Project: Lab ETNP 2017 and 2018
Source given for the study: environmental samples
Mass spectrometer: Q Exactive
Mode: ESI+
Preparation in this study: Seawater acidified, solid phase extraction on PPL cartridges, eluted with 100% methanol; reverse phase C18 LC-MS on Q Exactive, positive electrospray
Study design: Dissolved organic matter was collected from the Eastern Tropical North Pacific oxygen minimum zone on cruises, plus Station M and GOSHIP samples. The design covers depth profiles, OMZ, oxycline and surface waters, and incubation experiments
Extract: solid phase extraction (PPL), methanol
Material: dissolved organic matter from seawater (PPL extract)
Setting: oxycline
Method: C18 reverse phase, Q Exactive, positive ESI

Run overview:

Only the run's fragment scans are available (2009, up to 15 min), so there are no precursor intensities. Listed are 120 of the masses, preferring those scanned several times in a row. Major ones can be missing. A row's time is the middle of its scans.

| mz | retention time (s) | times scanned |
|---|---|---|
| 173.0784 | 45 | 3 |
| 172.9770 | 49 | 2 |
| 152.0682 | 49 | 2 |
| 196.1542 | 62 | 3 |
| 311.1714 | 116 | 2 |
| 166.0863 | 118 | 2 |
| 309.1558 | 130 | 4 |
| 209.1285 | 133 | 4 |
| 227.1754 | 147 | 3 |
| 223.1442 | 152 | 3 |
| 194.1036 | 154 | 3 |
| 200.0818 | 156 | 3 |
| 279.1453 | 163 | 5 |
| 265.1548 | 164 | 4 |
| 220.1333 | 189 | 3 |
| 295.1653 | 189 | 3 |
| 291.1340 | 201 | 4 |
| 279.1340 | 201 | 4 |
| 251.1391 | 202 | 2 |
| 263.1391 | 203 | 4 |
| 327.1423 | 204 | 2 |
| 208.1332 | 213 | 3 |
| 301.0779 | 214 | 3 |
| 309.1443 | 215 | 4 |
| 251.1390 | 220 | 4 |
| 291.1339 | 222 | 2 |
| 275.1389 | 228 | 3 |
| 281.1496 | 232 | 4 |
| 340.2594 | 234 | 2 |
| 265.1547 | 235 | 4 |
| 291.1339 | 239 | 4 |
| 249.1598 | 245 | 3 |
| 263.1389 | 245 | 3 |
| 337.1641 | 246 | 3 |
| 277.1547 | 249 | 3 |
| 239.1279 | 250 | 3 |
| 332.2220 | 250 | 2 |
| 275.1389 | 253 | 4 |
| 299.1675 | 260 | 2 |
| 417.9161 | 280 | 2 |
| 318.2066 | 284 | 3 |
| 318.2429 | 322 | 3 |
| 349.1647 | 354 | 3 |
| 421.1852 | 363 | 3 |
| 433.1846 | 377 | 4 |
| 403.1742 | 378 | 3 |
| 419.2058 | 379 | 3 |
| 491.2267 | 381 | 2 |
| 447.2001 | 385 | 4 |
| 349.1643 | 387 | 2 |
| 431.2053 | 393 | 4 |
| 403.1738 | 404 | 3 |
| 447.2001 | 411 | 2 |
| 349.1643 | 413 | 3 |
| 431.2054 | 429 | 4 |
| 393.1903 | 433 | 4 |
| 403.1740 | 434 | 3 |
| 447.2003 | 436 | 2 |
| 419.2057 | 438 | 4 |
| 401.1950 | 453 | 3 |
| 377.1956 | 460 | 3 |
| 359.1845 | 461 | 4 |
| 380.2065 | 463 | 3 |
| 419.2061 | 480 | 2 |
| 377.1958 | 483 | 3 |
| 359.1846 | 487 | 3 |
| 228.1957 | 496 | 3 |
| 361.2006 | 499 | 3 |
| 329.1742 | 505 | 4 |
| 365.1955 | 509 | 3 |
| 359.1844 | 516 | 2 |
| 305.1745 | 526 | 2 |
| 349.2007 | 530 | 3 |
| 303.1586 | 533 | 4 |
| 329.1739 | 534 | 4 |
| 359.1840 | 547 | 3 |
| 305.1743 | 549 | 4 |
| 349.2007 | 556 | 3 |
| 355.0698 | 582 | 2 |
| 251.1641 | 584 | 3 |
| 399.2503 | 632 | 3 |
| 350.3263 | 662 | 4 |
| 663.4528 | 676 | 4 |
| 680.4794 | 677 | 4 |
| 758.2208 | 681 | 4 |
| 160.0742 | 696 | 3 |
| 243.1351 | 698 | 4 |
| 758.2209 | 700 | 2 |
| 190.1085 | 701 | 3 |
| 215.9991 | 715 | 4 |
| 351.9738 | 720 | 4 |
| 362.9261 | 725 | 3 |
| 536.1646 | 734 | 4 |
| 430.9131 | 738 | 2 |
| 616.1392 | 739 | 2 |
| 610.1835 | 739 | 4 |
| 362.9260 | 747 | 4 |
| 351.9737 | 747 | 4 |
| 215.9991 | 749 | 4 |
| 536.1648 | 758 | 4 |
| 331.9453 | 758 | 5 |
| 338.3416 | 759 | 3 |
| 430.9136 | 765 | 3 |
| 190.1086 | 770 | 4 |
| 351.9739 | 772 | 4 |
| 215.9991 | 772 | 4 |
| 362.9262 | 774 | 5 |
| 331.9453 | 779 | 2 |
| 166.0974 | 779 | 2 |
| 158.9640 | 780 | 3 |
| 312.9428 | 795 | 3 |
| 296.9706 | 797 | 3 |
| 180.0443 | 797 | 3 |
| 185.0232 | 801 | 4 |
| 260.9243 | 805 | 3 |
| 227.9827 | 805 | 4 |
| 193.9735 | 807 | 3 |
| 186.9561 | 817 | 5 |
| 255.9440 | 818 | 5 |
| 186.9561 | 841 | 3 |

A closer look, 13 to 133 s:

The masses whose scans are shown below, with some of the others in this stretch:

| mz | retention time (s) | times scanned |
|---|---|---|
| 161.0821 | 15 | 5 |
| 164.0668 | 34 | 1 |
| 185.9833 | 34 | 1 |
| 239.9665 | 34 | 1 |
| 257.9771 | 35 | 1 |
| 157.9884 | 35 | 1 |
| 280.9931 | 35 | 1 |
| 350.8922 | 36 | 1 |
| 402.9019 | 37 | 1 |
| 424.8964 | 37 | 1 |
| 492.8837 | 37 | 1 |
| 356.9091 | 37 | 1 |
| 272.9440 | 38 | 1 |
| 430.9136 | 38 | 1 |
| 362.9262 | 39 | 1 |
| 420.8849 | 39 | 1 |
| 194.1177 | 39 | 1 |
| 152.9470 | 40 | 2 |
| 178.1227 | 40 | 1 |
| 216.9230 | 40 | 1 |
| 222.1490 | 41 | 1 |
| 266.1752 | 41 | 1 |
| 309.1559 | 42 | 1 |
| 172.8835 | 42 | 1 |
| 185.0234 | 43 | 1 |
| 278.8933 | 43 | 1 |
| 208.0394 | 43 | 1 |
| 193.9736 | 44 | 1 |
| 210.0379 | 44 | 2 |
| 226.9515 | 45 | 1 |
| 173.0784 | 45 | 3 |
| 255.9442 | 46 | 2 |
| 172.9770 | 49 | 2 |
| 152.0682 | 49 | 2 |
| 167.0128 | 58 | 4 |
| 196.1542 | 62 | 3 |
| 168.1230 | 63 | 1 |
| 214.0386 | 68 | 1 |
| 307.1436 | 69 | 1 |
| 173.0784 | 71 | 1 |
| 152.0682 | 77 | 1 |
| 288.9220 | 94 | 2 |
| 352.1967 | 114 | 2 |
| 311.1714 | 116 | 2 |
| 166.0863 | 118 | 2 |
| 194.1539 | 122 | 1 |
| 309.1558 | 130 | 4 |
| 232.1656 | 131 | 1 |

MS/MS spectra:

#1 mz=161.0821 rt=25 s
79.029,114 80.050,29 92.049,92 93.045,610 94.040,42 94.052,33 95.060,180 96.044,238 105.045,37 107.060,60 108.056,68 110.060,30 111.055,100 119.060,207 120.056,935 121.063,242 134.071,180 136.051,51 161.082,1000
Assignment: The ion is C8H9N4+. Estimated probability 1.00.
Assigned peaks: 161.082 C8H9N4+ (precursor) | 134.071 C7H8N3+ | 121.063 C6H7N3+• | 120.056 C6H6N3+ | 119.060 C7H7N2+ | 108.056 C5H6N3+ | 107.060 C6H7N2+ | 95.060 C5H7N2+ | 94.040 C4H4N3+ | 93.045 C5H5N2+ | 92.049 C6H6N+ | 79.029 C4H3N2+

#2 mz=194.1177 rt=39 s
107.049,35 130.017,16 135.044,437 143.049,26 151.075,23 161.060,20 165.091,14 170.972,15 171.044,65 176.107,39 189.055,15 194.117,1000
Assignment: The ion is C11H16NO2+. Estimated probability 1.00.
Assigned peaks: 194.117 C11H16NO2+ (precursor) | 176.107 C11H14NO+ | 151.075 C9H11O2+ | 135.044 C8H7O2+ | 107.049 C7H7O+

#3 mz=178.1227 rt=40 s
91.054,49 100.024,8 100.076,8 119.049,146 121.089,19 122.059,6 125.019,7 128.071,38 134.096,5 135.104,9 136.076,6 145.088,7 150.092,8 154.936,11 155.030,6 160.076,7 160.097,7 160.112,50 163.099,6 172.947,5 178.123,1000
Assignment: C11H16NO+; most likely C11H15NO as [M+H]+. No structure assigned. Estimated probability 0.92.
Chance of each structure: Mephedrone, CNC(C)C(=O)c1ccc(C)cc1 as [M+H]+ (30%) | [(E)-2-(4-hydroxyphenyl)ethenyl]-trimethylazanium, C[N+](C)(C)C=Cc1ccc(O)cc1 as [M]+ (4%) | something else (66%)
Assigned peaks: 178.123 C11H16NO+ (precursor) | 160.112 C11H14N+ | 150.092 C9H12NO+ | 136.076 C8H10NO+ | 122.059 C7H8NO+ | 121.089 C8H11N+• | 119.049 C8H7O+ | 100.076 C5H10NO+ | 91.054 C7H7+

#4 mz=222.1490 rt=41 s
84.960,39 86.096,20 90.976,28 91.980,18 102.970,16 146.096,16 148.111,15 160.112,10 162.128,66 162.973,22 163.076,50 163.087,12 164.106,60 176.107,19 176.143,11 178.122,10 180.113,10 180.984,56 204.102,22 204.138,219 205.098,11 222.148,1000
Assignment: The ion is C13H20NO2+. Estimated probability 0.96.
Assigned peaks: 222.148 C13H20NO2+ (precursor) | 204.138 C13H18NO+ | 178.122 C11H16NO+ | 176.143 C12H18N+ | 176.107 C11H14NO+ | 164.106 C10H14NO+ | 163.076 C10H11O2+ | 162.128 C11H16N+ | 160.112 C11H14N+ | 148.111 C10H14N+ | 146.096 C10H12N+ | 86.096 C5H12N+

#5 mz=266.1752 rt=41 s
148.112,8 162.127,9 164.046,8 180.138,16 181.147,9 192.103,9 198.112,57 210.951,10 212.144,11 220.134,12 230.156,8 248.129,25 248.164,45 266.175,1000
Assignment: The ion is C15H24NO3+. Estimated probability 0.98.
Chance of each structure for C15H23NO3 [M+H]+: 5-(hydroxymethyl)-1-(3-phenylpropyl)piperidine-3,4-diol, OCC1CN(CCCc2ccccc2)CC(O)C1O (19%) | CC1CCC2C(C)C(=O)NC3OC4(C)CCC1C32O4 (5%) | Lentinulactam, C=C1C(=O)NC2(O)CC3CC(C)(C)C(O)C3C1(C)C2 (5%) | something else (71%)
Assigned peaks: 266.175 C15H24NO3+ (precursor) | 248.164 C15H22NO2+ | 220.134 C13H18NO2+ | 212.144 C15H18N+ | 198.112 C10H16NO3+ | 192.103 C11H14NO2+ | 180.138 C11H18NO+ | 164.046 C9H8O3+• | 162.127 C11H16N+ | 148.112 C10H14N+

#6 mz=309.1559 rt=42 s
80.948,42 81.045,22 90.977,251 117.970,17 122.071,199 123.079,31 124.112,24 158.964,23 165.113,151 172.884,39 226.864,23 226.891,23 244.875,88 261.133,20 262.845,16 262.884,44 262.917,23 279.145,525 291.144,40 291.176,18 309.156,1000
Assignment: Precursor loses CH2O to 279.145. Fragments with one fitting formula: 165.113 C8H13N4+, 122.071 C6H8N3+.

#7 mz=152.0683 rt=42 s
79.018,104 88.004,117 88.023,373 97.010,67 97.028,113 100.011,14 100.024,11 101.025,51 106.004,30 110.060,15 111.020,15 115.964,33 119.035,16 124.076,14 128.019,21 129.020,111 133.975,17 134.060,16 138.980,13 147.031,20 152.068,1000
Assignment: The ion is C6H11NNaO2+. This ion alone may not settle the call.

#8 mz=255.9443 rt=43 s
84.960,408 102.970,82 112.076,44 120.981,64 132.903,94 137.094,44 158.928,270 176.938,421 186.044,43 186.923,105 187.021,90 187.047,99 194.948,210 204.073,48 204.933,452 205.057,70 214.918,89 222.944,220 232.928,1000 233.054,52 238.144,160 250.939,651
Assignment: Reads as inorganic or metal-containing ion. Estimated probability 0.80.

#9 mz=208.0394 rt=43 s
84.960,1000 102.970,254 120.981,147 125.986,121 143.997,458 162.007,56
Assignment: Reads as calcium adduct ion (CaC7H10N3O2+). Estimated probability 0.80.

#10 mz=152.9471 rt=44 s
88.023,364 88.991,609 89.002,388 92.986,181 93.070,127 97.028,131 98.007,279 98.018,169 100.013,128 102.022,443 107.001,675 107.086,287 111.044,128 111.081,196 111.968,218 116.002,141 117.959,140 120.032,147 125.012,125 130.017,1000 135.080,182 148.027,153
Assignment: Unknown.

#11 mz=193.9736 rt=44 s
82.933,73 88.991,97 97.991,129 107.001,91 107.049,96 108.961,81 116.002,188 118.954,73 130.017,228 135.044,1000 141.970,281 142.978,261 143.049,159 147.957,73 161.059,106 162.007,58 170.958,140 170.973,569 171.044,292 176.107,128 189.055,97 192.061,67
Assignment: Reads as inorganic or metal-containing ion. A better scan would help confirm this. Estimated probability 0.78.

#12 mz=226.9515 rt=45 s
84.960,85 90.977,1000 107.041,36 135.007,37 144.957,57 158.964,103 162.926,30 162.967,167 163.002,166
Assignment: Reads as salt cluster ion. Estimated probability 0.80.

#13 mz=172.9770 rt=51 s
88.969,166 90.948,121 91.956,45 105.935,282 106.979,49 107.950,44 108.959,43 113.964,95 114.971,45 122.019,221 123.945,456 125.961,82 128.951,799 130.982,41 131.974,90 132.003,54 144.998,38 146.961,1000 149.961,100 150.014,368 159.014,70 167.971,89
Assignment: Reads as inorganic or metal-containing ion. Estimated probability 0.80.

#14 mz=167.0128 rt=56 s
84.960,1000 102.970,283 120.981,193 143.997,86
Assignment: Reads as inorganic or metal-containing ion. Estimated probability 0.80.

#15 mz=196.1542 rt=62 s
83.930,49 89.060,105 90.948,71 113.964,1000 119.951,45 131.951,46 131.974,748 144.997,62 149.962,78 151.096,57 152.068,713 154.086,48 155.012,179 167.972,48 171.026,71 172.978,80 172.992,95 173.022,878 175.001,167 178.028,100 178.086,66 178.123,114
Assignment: Reads as inorganic or metal-containing ion. A better scan would help confirm this. Estimated probability 0.78.

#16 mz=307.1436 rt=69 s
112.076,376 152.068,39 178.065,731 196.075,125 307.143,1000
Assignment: Ranked ion formulas (unconfirmed): C19H19N2O2+, score 0.79. The first would be C19H18N2O2 as [M+H]+. Assuming C19H19N2O2+: peaks explained: 196.075 C13H10NO+, 178.065 C13H8N+, 112.076 C6H10NO+.

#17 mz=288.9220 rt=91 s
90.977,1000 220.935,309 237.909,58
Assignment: Reads as inorganic or metal-containing ion. Estimated probability 0.80.

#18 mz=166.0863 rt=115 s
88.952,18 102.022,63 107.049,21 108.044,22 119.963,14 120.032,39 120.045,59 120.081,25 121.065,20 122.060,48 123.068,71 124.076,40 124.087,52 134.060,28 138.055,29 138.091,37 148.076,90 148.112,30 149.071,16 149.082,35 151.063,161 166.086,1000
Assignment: C9H12NO2+; most likely C9H11NO2 as [M+H]+. No structure assigned. Estimated probability 0.73.
Assigned peaks: 166.086 C9H12NO2+ (precursor) | 151.063 C8H9NO2+• | 148.076 C9H10NO+ | 138.091 C8H12NO+ | 138.055 C7H8NO2+ | 134.060 C8H8NO+ | 124.076 C7H10NO+ | 123.068 C7H9NO+• | 122.060 C7H8NO+ | 121.065 C8H9O+ | 120.081 C8H10N+ | 120.045 C7H6NO+ | 108.044 C6H6NO+ | 107.049 C7H7O+

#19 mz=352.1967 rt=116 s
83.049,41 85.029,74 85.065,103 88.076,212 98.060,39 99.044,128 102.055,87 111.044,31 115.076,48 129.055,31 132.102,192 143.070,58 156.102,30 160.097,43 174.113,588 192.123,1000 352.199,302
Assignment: C15H30NO8+; most likely C15H29NO8 as [M+H]+. No structure assigned. Estimated probability 0.92. Class: Organooxygen compounds.
Chance of each structure for C15H29NO8 [M+H]+: COC1COC(OC2C(C)OC(O)C(O)C2N(C)C)C(OC)C1O (9%) | COC1C(O)C(C)OC(OC2C(C)OC(O)C(O)C2N(C)C)C1O (in silico) (6%) | COC1C(OC2C(O)OC(C)C(O)C2N(C)C)OC(C)C(O)C1O (in silico) (3%) | something else (82%)
Assigned peaks: 352.199 C15H30NO8+ (precursor) | 192.123 C8H18NO4+ | 174.113 C8H16NO3+ | 160.097 C7H14NO3+ | 143.070 C7H11O3+ | 132.102 C6H14NO2+ | 115.076 C6H11O2+ | 102.055 C4H8NO2+ | 99.044 C5H7O2+ | 88.076 C4H10NO+ | 85.065 C5H9O+ | 85.029 C4H5O2+ | 83.049 C5H7O+

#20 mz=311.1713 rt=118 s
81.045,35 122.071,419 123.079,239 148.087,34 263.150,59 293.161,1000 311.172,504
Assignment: Ion C14H23N4O4+; neutral C14H22N4O4, RDBE 6; structure open.
Assigned peaks: 311.172 C14H23N4O4+ (precursor) | 293.161 C14H21N4O3+ | 263.150 C13H19N4O2+ | 123.079 C6H9N3+• | 122.071 C6H8N3+

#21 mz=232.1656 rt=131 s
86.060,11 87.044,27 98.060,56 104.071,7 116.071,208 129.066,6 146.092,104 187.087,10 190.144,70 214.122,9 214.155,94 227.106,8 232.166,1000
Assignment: The ion is C10H22N3O3+. Estimated probability 0.96.
Chance of each structure for C10H21N3O3 [M+H]+: NC(N)=NCCCC(=O)OCCCCCO (in silico) (10%) | something else (90%)
Assigned peaks: 232.166 C10H22N3O3+ (precursor) | 214.155 C10H20N3O2+ | 190.144 C9H20NO3+ | 146.092 C5H12N3O2+ | 116.071 C5H10NO2+ | 98.060 C5H8NO+ | 87.044 C4H7O2+ | 86.060 C4H8NO+

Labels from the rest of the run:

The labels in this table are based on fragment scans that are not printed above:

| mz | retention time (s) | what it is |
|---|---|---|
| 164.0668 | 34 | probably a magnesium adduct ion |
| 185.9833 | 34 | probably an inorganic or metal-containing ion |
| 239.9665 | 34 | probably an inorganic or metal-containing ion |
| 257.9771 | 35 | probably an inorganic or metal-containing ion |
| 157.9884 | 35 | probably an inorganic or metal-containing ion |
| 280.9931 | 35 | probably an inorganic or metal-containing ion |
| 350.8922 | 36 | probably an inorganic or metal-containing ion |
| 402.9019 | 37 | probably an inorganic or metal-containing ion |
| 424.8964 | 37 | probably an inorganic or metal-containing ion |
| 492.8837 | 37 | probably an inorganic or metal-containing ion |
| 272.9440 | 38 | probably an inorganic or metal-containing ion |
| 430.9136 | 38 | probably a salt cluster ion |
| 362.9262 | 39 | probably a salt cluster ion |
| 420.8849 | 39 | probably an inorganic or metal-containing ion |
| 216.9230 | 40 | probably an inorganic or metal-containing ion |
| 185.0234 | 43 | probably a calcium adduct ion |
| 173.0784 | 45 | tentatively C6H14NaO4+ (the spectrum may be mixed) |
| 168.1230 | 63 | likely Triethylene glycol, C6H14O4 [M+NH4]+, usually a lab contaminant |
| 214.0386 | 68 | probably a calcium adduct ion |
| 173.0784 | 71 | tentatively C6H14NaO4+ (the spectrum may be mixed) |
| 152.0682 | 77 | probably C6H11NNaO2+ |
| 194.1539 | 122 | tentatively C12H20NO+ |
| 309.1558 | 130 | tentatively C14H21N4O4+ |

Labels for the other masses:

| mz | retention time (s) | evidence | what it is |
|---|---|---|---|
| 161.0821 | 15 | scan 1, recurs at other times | C8H9N4+ (perhaps background, or a peak's tail) |
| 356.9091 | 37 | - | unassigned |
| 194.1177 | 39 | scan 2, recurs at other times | C11H16NO2+ (perhaps background, or a peak's tail) |
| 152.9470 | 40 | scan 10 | unassigned |
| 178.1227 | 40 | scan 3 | probably C11H15NO [M+H]+ |
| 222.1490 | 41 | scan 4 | C13H20NO2+ |
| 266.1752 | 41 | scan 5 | C15H24NO3+ |
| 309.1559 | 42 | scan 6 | unassigned |
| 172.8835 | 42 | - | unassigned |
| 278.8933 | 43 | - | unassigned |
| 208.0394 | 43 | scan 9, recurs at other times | probably a calcium adduct ion (perhaps background, or a peak's tail) |
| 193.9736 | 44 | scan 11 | probably an inorganic or metal-containing ion |
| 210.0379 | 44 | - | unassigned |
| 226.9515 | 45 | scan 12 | probably a salt cluster ion |
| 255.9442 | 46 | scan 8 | probably an inorganic or metal-containing ion |
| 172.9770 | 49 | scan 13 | probably an inorganic or metal-containing ion |
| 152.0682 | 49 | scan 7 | probably C6H11NNaO2+ |
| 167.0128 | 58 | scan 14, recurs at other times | probably an inorganic or metal-containing ion (perhaps background, or a peak's tail) |
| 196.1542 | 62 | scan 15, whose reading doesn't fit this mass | unassigned |
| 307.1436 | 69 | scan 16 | unassigned |
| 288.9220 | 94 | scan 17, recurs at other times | probably an inorganic or metal-containing ion (perhaps background, or a peak's tail) |
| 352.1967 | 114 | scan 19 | probably C15H29NO8 [M+H]+ |
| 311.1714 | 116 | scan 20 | C14H23N4O4+ |
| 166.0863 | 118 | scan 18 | probably C9H11NO2 [M+H]+ |
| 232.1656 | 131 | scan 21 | C10H22N3O3+ |